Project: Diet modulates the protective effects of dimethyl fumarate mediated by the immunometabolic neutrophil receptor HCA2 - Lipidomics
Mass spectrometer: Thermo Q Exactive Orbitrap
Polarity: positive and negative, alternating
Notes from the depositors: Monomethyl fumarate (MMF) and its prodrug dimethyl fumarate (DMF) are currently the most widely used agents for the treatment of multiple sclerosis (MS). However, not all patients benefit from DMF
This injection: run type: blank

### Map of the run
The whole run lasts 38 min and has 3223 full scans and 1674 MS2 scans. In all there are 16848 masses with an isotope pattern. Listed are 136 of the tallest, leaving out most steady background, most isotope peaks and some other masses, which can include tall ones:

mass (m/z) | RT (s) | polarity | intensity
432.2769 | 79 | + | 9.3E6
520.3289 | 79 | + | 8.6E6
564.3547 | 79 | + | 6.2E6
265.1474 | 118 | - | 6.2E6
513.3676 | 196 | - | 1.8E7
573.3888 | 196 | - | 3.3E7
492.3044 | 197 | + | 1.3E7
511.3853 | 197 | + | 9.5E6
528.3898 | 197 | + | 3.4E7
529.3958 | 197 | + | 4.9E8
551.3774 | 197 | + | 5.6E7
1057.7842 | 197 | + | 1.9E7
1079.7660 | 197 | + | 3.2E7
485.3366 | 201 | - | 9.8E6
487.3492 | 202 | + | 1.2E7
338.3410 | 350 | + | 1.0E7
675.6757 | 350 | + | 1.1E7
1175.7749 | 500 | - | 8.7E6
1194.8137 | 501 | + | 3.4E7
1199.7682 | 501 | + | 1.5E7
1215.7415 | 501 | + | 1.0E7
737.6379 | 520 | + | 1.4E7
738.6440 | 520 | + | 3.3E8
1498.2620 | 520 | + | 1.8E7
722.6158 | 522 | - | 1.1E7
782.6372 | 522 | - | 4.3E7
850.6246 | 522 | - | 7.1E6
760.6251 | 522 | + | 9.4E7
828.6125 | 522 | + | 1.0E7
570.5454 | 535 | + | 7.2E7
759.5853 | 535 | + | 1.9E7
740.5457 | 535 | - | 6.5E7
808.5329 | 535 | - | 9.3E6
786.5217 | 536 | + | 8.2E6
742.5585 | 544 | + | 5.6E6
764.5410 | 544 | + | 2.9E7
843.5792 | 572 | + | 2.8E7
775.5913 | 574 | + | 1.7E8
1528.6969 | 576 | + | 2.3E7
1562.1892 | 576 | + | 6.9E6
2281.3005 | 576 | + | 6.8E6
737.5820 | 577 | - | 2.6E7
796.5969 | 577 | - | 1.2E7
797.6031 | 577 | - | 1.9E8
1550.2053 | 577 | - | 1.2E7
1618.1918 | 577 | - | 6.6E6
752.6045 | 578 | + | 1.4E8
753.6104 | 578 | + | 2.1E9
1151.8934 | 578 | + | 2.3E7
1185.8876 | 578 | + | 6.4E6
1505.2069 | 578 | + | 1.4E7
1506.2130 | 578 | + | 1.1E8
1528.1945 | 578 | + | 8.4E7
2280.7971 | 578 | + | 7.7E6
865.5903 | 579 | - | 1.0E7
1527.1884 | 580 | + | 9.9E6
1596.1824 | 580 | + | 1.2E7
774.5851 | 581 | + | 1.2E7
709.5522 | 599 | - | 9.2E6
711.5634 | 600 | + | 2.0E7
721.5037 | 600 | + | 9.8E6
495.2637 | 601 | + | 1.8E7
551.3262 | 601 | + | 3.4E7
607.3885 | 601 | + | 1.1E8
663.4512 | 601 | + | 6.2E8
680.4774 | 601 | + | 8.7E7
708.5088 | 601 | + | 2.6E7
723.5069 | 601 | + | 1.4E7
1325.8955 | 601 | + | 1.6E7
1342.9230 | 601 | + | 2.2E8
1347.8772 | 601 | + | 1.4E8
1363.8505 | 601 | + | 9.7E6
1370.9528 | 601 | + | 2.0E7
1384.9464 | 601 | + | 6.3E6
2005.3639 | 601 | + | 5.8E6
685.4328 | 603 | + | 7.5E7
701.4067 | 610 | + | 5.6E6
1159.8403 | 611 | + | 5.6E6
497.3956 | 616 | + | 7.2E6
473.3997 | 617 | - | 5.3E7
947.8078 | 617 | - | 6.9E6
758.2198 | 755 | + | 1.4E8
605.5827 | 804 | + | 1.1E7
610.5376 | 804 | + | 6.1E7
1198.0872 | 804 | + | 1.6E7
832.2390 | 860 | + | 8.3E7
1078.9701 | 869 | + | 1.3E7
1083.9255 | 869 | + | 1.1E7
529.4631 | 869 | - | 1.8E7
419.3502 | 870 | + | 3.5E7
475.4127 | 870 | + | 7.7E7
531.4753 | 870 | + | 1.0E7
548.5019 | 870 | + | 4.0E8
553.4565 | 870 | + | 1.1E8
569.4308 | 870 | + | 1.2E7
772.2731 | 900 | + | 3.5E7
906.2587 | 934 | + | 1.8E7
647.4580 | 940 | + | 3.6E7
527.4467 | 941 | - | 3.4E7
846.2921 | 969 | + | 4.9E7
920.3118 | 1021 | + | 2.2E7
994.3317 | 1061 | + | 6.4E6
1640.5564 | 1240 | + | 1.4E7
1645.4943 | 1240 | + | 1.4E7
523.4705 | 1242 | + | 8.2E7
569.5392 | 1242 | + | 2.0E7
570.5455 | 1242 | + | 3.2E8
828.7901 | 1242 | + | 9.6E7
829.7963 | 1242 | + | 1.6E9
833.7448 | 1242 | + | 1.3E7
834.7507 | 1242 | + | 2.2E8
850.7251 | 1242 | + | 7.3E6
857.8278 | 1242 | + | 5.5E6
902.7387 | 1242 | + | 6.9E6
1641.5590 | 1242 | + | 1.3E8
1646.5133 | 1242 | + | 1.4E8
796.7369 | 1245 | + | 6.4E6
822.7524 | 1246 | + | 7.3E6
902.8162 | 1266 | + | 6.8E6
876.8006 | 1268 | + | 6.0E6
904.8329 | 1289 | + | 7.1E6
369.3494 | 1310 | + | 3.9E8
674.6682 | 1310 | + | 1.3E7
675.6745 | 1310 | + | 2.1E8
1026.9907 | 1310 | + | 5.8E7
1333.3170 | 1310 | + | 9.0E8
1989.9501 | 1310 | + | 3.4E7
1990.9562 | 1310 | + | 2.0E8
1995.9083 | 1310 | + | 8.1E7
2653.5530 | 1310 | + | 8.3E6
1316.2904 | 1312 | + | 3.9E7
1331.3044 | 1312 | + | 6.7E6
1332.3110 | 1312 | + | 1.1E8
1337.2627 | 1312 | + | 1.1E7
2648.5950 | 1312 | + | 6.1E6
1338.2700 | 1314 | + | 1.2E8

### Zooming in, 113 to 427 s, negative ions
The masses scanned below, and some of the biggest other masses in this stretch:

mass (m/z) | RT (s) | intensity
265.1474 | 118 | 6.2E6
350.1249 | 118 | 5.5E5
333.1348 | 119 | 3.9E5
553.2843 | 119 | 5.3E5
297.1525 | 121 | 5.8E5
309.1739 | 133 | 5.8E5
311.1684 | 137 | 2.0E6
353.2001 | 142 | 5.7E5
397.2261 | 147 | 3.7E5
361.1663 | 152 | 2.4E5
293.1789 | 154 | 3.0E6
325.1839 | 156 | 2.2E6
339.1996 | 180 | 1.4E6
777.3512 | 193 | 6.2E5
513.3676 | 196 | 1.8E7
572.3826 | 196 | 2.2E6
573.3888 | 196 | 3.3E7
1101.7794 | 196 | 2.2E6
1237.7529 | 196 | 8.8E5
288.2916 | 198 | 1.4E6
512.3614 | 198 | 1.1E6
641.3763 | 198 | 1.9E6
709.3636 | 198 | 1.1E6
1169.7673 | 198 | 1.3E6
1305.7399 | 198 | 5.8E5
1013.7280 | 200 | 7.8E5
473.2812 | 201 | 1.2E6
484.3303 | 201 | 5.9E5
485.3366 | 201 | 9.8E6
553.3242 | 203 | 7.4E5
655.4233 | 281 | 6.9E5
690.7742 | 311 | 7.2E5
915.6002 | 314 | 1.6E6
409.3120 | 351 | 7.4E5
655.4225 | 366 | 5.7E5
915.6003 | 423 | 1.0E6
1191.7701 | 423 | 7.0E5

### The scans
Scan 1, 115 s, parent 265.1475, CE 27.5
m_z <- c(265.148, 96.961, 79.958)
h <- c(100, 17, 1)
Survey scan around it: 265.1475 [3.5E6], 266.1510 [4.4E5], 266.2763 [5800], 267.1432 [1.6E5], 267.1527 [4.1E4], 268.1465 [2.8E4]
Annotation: [M-H]- of C12H26O4S: Dodecyl sulfate, CCCCCCCCCCCCOS(=O)(=O)O, or an isomer much like it. (p = 0.91).
Peaks: 265.148 = precursor; 96.961 = HO4S-

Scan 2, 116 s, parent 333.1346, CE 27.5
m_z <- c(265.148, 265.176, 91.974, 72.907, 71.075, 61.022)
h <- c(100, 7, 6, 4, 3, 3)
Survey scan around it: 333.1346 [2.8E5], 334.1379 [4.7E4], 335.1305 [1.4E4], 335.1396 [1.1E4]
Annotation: Appears at about the same time as scan 1, and the two masses fit one molecule, C12H26O4S, as [M-H]- there and [M-H+HCOONa]- here. [M-H+HCOONa]- of C12H26O4S; probably Dodecyl sulfate, CCCCCCCCCCCCOS(=O)(=O)O or a near isomer. (p = 0.85). Class: Organic sulfuric acids and derivatives. Another ion of the same compound would help confirm this.
Peaks: 265.148 = C12H25O4S- loss of CHNaO2

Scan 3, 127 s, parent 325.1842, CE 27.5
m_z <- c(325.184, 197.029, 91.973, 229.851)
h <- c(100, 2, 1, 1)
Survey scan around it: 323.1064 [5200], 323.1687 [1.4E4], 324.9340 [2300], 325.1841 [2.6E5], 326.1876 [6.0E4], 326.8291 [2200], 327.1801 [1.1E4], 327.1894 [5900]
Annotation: Likely formula C18H30O3S ([M-H]-, ion C18H29O3S-). (p = 0.79).
Peaks: 325.184 = precursor; 197.029 = C9H9O3S-

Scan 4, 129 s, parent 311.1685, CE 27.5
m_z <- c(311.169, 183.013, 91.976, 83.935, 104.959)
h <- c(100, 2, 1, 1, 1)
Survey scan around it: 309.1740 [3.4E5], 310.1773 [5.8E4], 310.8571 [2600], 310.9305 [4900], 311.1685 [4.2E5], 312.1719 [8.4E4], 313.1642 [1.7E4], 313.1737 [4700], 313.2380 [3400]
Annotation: [M-H]- of C17H28O3S; a weak lead is C11-LAS, CCCCCCC(CCCC)c1ccc(S(=O)(=O)O)cc1 or something close to it. (p = 0.69). Class: Benzene and substituted derivatives.
Peaks: 311.169 = precursor; 183.013 = C8H7O3S-
Structure candidates for C17H28O3S [M-H]-, most likely first: C11-LAS, CCCCCCC(CCCC)c1ccc(S(=O)(=O)O)cc1: 0.40; 4-undecan-3-ylbenzenesulfonic acid, CCCCCCCCC(CC)c1ccc(S(=O)(=O)O)cc1: 0.08; 4-undecylbenzenesulfonic acid, CCCCCCCCCCCc1ccc(S(=O)(=O)O)cc1: 0.03; none of these: 0.49

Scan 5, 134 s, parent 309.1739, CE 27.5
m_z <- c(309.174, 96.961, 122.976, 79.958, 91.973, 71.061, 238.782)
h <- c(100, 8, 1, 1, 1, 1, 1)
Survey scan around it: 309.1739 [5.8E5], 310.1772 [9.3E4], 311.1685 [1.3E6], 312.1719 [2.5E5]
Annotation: [M-H]- of C14H30O5S; probably C12-ae1s (tentative), CCCCCCCCCCCCOCCOS(=O)(=O)O or a near isomer. (p = 0.80). Class: Organic sulfuric acids and derivatives.
Peaks: 309.174 = precursor; 122.976 = C2H3O4S-; 96.961 = HO4S-

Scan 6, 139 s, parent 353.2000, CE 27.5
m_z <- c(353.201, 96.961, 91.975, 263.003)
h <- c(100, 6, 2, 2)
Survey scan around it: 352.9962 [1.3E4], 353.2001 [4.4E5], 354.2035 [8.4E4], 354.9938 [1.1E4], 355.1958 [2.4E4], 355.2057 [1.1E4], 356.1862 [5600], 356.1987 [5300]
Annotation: Likely formula C14H30O4S ([M+CH3COO]-, ion C16H33O6S-). Another ion of the same compound would help confirm this. (p = 0.75).
Peaks: 353.201 = precursor; 96.961 = HO4S-

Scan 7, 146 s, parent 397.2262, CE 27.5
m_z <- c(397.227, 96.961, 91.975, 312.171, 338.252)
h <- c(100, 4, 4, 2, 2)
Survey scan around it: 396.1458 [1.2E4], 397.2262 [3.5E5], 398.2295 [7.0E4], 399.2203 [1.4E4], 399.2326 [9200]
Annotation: Ion formula probably C18H37O7S-. (p = 0.51).
Peaks: 397.227 = precursor; 96.961 = HO4S-
Structure candidates for C18H38O7S [M-H]-, most likely first: 2-[2-(2-dodecoxyethoxy)ethoxy]ethyl hydrogen sulfate, CCCCCCCCCCCCOCCOCCOCCOS(=O)(=O)O: 0.28; none of these: 0.72

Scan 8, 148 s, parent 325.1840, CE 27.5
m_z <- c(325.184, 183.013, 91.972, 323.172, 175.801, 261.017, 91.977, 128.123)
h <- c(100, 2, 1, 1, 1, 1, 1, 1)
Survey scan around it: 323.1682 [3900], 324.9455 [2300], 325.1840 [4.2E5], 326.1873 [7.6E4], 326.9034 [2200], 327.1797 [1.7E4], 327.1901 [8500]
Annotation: Ion formula probably C18H29O3S-.

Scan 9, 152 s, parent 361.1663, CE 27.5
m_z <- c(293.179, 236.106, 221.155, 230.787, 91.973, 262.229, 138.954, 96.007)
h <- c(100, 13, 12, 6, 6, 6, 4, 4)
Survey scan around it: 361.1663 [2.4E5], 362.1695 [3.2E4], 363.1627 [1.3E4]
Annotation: [M-H+HCOONa]- of C14H30O4S; a weak lead is 11-methyltridecyl hydrogen sulfate, CCC(C)CCCCCCCCCCOS(=O)(=O)O or something close to it. (p = 0.51). Class: Organic sulfuric acids and derivatives. Another ion of the same compound would help confirm this.
Peaks: 293.179 = C14H29O4S- loss of CHNaO2; 221.155 = C14H21O2-

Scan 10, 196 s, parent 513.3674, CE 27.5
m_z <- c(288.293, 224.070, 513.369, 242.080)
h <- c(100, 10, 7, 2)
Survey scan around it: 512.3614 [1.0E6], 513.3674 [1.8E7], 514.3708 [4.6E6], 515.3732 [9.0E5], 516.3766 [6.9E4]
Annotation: Tentative formulas, best first: C24H54N2O7P-, score 0.47. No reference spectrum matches.

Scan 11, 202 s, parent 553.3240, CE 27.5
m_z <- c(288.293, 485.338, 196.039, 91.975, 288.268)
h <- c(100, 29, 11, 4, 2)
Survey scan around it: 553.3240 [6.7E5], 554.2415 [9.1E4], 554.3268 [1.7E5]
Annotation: Tentative formulas, best first: C27H45N4O8-, score 0.12. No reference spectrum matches.

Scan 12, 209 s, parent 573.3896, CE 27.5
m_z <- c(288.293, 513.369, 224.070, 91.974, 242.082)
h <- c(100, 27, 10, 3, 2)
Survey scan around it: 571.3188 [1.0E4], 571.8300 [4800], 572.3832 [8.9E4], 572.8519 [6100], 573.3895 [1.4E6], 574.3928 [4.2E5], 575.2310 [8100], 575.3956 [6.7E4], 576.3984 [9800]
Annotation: Mass differences fit C2H4O2 to 513.369. Tentative formulas, best first: C33H53N2O6-, score 0.29. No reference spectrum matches.

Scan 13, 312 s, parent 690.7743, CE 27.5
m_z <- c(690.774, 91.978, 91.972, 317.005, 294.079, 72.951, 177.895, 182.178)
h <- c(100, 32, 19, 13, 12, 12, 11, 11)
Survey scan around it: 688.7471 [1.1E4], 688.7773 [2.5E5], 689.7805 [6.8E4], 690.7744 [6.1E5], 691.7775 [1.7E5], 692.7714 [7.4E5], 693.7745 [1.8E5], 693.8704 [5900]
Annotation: Likely inorganic or metal-containing ion. (p = 0.65)

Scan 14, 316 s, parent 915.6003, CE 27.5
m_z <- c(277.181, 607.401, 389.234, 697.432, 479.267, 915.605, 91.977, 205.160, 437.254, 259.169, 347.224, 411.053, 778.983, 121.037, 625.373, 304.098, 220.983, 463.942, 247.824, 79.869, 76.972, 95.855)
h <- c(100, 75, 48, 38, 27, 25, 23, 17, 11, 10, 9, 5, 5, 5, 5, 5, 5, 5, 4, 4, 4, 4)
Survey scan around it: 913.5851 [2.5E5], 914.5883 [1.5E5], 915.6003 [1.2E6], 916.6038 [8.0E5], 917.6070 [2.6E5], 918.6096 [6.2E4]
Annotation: [M-H]- of C56H84O10; a weak lead is CC(C)(C)c1cc(CCC(=O)OCC(CO)(COC(=O)CCc2cc(C(C)(C)C)c(O)c(C(C)(C)C)c2)COC(=O)CCc2cc(C(C)(C)C)c(O)c(C(C)(C)C)c2)cc(C(C)(C)C)c1O or something close to it. (p = 0.52).
Peaks: 915.605 = precursor; 697.432 = C41H61O9-; 625.373 = C37H53O8-; 607.401 = C38H55O6-; 479.267 = C26H39O8-; 437.254 = C24H37O7-; 389.234 = C23H33O5-; 347.224 = C21H31O4-; 277.181 = C17H25O3-; 205.160 = C14H21O-
Structure candidates for C56H84O10 [M-H]-, most likely first: CC(C)(C)c1cc(CCC(=O)OCC(CO)(COC(=O)CCc2cc(C(C)(C)C)c(O)c(C(C)(C)C)c2)COC(=O)CCc2cc(C(C)(C)C)c(O)c(C(C)(C)C)c2)cc(C(C)(C)C)c1O: 0.43; none of these: 0.57

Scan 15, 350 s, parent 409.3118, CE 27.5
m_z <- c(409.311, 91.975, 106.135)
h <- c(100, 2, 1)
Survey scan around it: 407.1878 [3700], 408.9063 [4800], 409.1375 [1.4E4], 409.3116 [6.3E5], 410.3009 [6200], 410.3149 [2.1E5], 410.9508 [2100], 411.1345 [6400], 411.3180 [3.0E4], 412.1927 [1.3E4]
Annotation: Ion formula probably C28H41O2-. Possibly formed in the source.

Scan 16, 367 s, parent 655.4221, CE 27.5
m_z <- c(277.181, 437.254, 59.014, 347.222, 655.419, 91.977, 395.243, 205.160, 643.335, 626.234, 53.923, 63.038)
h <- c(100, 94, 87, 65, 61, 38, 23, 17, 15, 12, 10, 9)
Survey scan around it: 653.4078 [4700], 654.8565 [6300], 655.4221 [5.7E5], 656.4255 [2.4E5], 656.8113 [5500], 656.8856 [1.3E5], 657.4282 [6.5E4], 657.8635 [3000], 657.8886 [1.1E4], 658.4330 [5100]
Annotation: [M-H]- of C39H60O8; a weak lead is CC(C)(C)c1cc(CCC(=O)OCC(CO)(CO)COC(=O)CCc2cc(C(C)(C)C)c(O)c(C(C)(C)C)c2)cc(C(C)(C)C)c1O or something close to it. (p = 0.53). Class: Benzene and substituted derivatives.
Peaks: 655.419 = precursor; 437.254 = C24H37O7-; 395.243 = C22H35O6-; 347.222 = C21H31O4-; 277.181 = C17H25O3-; 205.160 = C14H21O-; 59.014 = C2H3O2-
Structure candidates for C39H60O8 [M-H]-, most likely first: CC(C)(C)c1cc(CCC(=O)OCC(CO)(CO)COC(=O)CCc2cc(C(C)(C)C)c(O)c(C(C)(C)C)c2)cc(C(C)(C)C)c1O: 0.42; none of these: 0.58

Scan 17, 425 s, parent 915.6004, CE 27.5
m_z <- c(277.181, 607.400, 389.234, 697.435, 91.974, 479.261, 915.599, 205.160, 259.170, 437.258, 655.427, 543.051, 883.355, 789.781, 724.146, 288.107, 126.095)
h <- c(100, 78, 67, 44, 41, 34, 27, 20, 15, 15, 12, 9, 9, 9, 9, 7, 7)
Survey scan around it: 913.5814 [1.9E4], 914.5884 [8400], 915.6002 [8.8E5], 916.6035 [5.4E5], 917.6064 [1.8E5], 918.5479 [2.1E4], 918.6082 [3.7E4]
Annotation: [M-H]- of C56H84O10; a weak lead is CC(C)(C)c1cc(CCC(=O)OCC(CO)(COC(=O)CCc2cc(C(C)(C)C)c(O)c(C(C)(C)C)c2)COC(=O)CCc2cc(C(C)(C)C)c(O)c(C(C)(C)C)c2)cc(C(C)(C)C)c1O or something close to it. (p = 0.52).
Peaks: 915.599 = precursor; 697.435 = C41H61O9-; 655.427 = C39H59O8-; 607.400 = C38H55O6-; 479.261 = C33H35O3-; 437.258 = C24H37O7-; 389.234 = C23H33O5-; 277.181 = C17H25O3-; 259.170 = C17H23O2-; 205.160 = C14H21O-
Structure candidates for C56H84O10 [M-H]-, most likely first: CC(C)(C)c1cc(CCC(=O)OCC(CO)(COC(=O)CCc2cc(C(C)(C)C)c(O)c(C(C)(C)C)c2)COC(=O)CCc2cc(C(C)(C)C)c(O)c(C(C)(C)C)c2)cc(C(C)(C)C)c1O: 0.36; none of these: 0.64

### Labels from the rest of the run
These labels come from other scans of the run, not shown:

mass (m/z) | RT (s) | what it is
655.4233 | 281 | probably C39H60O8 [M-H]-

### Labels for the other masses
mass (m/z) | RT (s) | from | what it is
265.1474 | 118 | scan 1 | Dodecyl sulfate or an isomer, C12H26O4S [M-H]-, usually a lab contaminant
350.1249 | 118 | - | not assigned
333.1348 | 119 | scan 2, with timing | probably [M-H+HCOONa]- of the molecule that gives 265.1474 (Dodecyl sulfate or an isomer), usually a lab contaminant
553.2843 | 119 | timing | probably [2M+Na-2H]- of the molecule that gives 265.1474 (Dodecyl sulfate or an isomer), usually a lab contaminant
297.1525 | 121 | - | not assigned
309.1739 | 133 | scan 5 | likely C12-ae1s (tentative) or an isomer, C14H30O5S [M-H]-, usually a lab contaminant
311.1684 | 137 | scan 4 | tentatively C11-LAS or an isomer, C17H28O3S [M-H]-, usually a lab contaminant
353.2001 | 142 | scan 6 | probably C14H30O4S [M+CH3COO]-
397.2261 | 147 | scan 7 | tentatively C18H37O7S-
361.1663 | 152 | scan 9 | tentatively 11-methyltridecyl hydrogen sulfate or an isomer, C14H30O4S [M-H+HCOONa]-
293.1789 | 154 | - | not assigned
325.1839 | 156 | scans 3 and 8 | probably C18H30O3S [M-H]-
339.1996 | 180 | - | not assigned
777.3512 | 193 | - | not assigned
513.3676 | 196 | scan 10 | not assigned
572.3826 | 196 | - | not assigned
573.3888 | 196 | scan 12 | not assigned
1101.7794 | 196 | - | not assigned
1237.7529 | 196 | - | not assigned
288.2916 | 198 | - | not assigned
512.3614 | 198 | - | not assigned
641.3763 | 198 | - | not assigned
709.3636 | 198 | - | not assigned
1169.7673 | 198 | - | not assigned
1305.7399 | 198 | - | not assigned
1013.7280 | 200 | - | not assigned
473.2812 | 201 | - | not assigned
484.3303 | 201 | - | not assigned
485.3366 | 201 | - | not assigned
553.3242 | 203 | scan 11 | not assigned
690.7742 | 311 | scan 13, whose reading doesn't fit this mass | not assigned
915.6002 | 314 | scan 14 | tentatively CC(C)(C)c1cc(CCC(=O)OCC(CO)(COC(=O)CCc2cc(C(C)(C)C)c(O)c(C(C)(C)C)c2)COC(=O)CCc2cc(C(C)(C)C)c(O)c(C(C)(C)C)c2)cc(C(C)(C)C)c1O or an isomer, C56H84O10 [M-H]-, usually a lab contaminant
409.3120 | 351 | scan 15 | tentatively C28H41O2-
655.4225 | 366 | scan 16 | tentatively CC(C)(C)c1cc(CCC(=O)OCC(CO)(CO)COC(=O)CCc2cc(C(C)(C)C)c(O)c(C(C)(C)C)c2)cc(C(C)(C)C)c1O or an isomer, C39H60O8 [M-H]-, usually a lab contaminant
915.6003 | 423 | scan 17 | tentatively CC(C)(C)c1cc(CCC(=O)OCC(CO)(COC(=O)CCc2cc(C(C)(C)C)c(O)c(C(C)(C)C)c2)COC(=O)CCc2cc(C(C)(C)C)c(O)c(C(C)(C)C)c2)cc(C(C)(C)C)c1O or an isomer, C56H84O10 [M-H]-, usually a lab contaminant
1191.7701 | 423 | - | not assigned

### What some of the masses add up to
- At 118 s, 3 masses probably come from one molecule, Dodecyl sulfate or an isomer (C12H26O4S), usually a lab contaminant: 265.1474 [M-H]-, 333.1348 [M-H+HCOONa]- and 553.2843 [2M+Na-2H]-.